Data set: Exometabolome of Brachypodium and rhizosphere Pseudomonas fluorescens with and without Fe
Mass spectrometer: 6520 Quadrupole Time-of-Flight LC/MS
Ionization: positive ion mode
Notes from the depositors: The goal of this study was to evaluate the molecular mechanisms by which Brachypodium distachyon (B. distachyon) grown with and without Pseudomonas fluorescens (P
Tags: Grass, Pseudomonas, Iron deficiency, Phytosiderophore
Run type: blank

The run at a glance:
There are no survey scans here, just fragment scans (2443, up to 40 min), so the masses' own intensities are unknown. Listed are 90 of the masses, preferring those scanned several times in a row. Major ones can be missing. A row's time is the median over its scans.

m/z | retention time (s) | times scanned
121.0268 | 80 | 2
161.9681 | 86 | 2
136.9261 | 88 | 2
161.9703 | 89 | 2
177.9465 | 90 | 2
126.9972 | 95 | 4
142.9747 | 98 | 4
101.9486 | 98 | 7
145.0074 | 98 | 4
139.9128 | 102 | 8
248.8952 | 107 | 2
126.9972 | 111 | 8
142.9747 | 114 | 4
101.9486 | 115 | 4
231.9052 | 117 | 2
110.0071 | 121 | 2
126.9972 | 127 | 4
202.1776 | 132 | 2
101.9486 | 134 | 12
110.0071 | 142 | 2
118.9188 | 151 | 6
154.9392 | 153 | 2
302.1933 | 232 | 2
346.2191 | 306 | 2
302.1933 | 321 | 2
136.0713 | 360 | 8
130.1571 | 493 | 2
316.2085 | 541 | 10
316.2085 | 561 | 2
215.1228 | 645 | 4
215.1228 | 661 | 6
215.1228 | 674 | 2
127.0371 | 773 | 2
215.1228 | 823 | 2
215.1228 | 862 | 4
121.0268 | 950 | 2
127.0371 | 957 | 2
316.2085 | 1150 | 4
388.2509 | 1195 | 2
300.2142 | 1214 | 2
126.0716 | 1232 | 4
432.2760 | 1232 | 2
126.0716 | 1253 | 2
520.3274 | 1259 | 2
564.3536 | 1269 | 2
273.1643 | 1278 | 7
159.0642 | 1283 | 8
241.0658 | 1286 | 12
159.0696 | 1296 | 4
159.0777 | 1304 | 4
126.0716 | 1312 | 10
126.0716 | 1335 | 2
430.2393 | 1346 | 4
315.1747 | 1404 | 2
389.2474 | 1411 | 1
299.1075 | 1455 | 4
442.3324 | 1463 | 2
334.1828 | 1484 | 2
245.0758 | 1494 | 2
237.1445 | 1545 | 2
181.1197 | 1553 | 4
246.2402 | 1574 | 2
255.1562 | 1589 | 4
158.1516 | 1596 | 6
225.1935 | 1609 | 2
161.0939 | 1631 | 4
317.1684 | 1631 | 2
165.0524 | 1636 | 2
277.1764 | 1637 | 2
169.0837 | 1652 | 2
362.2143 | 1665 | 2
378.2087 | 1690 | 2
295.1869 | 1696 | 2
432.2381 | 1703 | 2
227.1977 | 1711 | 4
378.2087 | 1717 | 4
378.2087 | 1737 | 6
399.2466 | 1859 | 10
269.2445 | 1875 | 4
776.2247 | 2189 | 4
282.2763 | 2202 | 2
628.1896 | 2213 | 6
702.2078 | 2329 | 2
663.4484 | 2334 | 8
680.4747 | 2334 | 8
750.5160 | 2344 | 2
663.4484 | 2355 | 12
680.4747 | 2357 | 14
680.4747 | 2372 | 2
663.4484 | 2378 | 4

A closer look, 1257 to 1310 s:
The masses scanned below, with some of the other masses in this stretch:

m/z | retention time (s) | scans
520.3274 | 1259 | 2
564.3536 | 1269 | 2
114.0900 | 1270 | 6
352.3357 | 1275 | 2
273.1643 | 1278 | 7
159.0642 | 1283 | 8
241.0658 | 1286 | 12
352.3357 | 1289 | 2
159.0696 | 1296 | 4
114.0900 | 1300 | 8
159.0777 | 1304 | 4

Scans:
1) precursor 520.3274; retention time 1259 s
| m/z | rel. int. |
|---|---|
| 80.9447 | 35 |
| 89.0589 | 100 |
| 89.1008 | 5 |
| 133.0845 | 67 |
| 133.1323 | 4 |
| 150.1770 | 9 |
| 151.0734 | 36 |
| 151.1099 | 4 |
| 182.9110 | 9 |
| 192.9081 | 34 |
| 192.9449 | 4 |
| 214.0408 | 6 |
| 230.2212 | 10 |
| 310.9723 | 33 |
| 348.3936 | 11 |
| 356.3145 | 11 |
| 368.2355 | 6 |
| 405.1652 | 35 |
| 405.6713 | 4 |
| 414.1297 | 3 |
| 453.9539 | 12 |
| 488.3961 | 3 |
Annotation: [M+NH4]+ of C22H46O12, probably undecaethylene glycol, OCCOCCOCCOCCOCCOCCOCCOCCOCCOCCOCCO.
Chance of each structure for C22H46O12 [M+NH4]+: undecaethylene glycol, OCCOCCOCCOCCOCCOCCOCCOCCOCCOCCOCCO (85%); something else (15%)

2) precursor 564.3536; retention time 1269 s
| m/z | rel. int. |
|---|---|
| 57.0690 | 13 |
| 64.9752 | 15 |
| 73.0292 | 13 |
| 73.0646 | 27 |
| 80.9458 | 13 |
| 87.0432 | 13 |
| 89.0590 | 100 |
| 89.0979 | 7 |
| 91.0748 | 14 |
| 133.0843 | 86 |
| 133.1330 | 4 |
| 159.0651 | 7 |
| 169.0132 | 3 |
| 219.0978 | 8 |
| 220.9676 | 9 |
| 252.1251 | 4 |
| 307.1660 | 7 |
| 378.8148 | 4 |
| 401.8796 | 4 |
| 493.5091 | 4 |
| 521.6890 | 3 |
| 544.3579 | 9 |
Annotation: [M+NH4]+ of C24H50O13, probably dodecaethylene glycol, OCCOCCOCCOCCOCCOCCOCCOCCOCCOCCOCCOCCO.
Chance of each structure for C24H50O13 [M+NH4]+: dodecaethylene glycol, OCCOCCOCCOCCOCCOCCOCCOCCOCCOCCOCCOCCO (85%); something else (15%)

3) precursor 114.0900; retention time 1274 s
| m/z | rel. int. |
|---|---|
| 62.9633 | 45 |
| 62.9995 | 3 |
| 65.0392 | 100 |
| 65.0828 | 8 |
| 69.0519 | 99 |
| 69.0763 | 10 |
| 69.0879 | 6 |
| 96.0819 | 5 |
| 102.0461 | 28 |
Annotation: Tentative composition C6H12NO+. This scan alone may not settle the call. Some main peaks are unassigned, so the spectrum may be mixed.

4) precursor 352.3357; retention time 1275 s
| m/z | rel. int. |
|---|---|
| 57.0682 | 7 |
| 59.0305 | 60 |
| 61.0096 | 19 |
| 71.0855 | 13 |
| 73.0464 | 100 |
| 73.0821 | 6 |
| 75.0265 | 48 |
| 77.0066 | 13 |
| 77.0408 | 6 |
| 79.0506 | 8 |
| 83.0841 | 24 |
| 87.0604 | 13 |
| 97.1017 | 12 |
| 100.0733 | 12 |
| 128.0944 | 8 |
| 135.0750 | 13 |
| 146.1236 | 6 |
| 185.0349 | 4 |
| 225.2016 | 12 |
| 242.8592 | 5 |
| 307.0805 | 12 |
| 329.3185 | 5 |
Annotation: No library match. No confident formula. Small ions: 83.0841 C6H11+, 71.0855 C5H11+.

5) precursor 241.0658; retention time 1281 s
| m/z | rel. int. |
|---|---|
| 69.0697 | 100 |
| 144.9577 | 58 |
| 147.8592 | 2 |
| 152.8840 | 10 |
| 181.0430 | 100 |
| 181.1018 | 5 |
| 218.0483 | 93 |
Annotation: Tentative composition C9H14NaO6+. Some main peaks are unassigned, so the spectrum may be mixed.

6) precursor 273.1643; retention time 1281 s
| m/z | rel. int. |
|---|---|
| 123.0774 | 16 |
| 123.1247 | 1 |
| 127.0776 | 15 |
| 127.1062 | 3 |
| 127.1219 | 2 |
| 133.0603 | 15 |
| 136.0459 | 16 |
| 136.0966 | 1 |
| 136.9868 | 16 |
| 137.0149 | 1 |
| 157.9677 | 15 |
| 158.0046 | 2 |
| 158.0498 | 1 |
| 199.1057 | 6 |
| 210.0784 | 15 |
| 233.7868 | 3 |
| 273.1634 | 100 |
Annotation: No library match. No confident formula. Losses from the precursor: C6H10O4 to 127.1062. Small ions: 136.0966 C5H14NO3+.

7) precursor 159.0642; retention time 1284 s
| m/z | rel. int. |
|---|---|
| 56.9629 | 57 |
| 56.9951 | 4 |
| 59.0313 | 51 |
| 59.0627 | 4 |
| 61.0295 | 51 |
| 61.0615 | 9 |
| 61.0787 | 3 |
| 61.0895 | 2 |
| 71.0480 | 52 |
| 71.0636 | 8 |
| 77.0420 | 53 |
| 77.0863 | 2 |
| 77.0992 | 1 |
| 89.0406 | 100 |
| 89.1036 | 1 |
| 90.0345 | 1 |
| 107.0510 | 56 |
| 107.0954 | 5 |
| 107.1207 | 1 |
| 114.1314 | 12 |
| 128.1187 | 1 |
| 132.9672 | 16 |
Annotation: Tentative composition C7H11O4+. Some main peaks are unassigned, so the spectrum may be mixed.

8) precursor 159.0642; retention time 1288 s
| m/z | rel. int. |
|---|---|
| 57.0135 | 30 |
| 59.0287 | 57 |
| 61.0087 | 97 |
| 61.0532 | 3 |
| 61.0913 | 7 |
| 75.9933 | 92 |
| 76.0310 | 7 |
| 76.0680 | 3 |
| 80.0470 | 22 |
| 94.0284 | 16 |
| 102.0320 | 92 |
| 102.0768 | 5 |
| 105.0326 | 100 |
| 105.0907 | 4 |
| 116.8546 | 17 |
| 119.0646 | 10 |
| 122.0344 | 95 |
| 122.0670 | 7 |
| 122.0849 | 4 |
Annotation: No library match. No confident formula. Losses from the precursor: 3 H2O to 105.0326. Small ions: 94.0284 C5H4NO+.

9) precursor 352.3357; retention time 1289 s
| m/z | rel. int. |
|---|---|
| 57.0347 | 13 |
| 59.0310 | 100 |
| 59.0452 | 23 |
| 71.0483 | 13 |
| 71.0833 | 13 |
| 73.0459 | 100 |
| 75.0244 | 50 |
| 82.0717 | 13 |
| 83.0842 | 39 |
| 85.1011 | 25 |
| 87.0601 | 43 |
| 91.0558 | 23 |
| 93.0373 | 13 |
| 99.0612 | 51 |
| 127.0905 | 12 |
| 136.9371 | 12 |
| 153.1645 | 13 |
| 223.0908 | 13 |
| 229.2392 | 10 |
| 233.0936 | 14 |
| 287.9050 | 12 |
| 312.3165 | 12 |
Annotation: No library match. No confident formula. Small ions: 85.1011 C6H13+, 83.0842 C6H11+.

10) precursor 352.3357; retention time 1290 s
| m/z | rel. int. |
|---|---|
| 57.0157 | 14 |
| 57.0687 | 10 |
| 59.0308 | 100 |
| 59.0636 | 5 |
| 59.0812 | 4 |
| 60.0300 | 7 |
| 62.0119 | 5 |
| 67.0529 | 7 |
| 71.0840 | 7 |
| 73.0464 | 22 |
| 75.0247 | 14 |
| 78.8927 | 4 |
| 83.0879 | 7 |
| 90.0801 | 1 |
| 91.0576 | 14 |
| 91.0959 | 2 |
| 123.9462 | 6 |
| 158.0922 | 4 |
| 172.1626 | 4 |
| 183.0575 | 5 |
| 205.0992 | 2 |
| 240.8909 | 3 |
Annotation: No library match. No confident formula. Small ions: 71.0840 C5H11+, 67.0529 C5H7+, 57.0687 C4H9+.

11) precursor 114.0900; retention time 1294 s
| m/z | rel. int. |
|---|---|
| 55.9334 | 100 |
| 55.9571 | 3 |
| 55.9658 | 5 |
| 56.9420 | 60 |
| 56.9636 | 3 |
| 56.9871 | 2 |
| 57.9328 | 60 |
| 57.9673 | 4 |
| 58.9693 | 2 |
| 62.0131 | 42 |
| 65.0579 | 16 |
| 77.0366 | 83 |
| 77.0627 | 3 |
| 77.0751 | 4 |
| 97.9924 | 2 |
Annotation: The ion is C6H12NO+. This scan alone may not settle the call. Some main peaks are unassigned, so the spectrum may be mixed.

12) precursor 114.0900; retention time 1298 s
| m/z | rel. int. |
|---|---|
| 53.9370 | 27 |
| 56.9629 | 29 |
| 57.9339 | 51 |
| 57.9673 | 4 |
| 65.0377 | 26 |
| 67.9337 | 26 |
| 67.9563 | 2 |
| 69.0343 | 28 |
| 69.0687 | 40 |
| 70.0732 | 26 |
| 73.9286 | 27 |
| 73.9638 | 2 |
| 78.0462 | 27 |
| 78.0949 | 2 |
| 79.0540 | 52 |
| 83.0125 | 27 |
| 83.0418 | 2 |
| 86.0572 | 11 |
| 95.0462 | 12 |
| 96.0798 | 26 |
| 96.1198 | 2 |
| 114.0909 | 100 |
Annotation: Tentative composition C6H12NO+.

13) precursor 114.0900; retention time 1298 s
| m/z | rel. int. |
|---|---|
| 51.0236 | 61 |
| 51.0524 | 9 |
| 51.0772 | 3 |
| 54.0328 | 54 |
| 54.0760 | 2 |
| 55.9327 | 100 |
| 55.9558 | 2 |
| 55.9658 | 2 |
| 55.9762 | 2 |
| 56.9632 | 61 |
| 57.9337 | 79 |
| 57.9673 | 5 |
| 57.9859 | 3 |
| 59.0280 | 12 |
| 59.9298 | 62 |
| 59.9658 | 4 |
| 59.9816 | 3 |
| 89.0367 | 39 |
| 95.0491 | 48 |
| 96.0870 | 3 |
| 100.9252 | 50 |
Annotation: The ion is C6H12NO+. This scan alone may not settle the call. Some main peaks are unassigned, so the spectrum may be mixed.

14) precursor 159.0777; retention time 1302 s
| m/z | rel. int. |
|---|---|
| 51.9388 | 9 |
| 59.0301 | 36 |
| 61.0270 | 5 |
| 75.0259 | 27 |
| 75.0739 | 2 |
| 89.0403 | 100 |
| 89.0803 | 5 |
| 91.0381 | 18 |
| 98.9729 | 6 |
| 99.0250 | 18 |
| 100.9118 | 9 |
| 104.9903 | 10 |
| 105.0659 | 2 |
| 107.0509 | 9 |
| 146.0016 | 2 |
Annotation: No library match. No confident formula.

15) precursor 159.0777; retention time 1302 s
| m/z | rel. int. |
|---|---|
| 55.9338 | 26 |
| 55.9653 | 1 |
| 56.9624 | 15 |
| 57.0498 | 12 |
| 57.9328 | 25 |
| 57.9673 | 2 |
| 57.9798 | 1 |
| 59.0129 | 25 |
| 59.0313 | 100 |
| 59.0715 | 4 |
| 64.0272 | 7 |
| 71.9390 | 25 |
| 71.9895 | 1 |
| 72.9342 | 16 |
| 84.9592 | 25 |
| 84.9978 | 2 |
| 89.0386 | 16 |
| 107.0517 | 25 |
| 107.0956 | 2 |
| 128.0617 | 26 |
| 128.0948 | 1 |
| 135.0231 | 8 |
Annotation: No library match. No confident formula. Small ions: 89.0386 C7H5+, 59.0129 C2H3O2+.

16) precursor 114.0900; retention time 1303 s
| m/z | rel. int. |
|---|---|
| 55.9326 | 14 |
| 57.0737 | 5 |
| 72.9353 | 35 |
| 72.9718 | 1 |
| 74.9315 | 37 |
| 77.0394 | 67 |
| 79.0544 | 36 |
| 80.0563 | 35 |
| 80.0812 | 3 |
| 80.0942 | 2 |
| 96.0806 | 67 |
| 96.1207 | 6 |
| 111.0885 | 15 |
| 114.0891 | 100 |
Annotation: Tentative composition C6H12NO+.

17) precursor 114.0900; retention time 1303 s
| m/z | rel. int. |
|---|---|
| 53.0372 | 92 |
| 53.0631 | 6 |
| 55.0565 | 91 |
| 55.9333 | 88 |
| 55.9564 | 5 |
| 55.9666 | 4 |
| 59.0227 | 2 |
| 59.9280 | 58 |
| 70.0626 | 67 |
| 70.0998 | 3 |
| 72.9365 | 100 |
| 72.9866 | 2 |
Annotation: The ion is C6H12NO+. This scan alone may not settle the call. Some main peaks are unassigned, so the spectrum may be mixed.

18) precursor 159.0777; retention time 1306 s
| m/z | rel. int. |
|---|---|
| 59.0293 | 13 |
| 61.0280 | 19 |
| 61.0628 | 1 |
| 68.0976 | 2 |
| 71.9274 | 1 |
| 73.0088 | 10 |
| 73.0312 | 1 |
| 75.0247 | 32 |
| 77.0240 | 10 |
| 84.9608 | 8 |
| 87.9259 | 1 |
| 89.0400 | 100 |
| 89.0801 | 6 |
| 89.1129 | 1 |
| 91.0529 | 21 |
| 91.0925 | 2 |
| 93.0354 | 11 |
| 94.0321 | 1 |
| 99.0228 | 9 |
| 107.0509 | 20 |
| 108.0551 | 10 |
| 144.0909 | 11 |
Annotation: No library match. No confident formula. Small ions: 91.0529 C7H7+, 61.0280 C2H5O2+. Possible markers: 91.0529 (benzyl or tropylium).

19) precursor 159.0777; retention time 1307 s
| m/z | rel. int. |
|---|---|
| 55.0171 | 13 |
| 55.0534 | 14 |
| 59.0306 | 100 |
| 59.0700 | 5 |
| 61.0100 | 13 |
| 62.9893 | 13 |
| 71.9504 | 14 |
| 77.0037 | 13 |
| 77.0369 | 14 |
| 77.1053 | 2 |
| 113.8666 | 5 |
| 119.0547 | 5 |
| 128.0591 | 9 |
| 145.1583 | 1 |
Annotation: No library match. No confident formula. Small ions: 55.0534 C4H7+, 55.0171 C3H3O+.

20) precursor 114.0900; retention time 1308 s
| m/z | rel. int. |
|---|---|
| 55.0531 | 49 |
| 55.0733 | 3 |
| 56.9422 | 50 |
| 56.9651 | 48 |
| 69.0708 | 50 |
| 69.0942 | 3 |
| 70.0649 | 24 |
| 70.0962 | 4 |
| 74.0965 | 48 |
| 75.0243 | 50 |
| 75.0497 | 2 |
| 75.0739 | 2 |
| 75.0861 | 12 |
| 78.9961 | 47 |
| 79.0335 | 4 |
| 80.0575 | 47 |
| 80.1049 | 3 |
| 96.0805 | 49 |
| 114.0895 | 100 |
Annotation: Tentative composition C6H12NO+.

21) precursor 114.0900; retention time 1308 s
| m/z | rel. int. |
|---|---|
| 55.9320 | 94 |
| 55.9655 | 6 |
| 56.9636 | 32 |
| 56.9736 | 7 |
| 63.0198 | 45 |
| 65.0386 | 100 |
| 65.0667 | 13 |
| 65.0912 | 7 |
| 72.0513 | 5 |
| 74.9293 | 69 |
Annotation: The ion is C6H12NO+. This scan alone may not settle the call. Some main peaks are unassigned, so the spectrum may be mixed.

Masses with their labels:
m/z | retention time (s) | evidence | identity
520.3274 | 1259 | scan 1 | likely undecaethylene glycol, C22H46O12 [M+NH4]+, usually a lab contaminant
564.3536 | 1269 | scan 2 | likely dodecaethylene glycol, C24H50O13 [M+NH4]+, usually a lab contaminant
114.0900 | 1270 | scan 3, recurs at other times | tentatively C6H12NO+ (the spectrum may be mixed) (perhaps background, or a peak's tail)
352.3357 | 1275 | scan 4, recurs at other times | unknown (perhaps background, or a peak's tail)
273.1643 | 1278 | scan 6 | unknown
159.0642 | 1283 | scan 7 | tentatively C7H11O4+ (the spectrum may be mixed)
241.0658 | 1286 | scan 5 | tentatively C9H14NaO6+ (the spectrum may be mixed)
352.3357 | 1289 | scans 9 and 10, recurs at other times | unknown (perhaps background, or a peak's tail)
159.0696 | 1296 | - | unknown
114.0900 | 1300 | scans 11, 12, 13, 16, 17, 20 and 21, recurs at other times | probably C6H12NO+ (the spectrum may be mixed) (perhaps background, or a peak's tail)
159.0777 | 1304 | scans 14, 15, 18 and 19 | unknown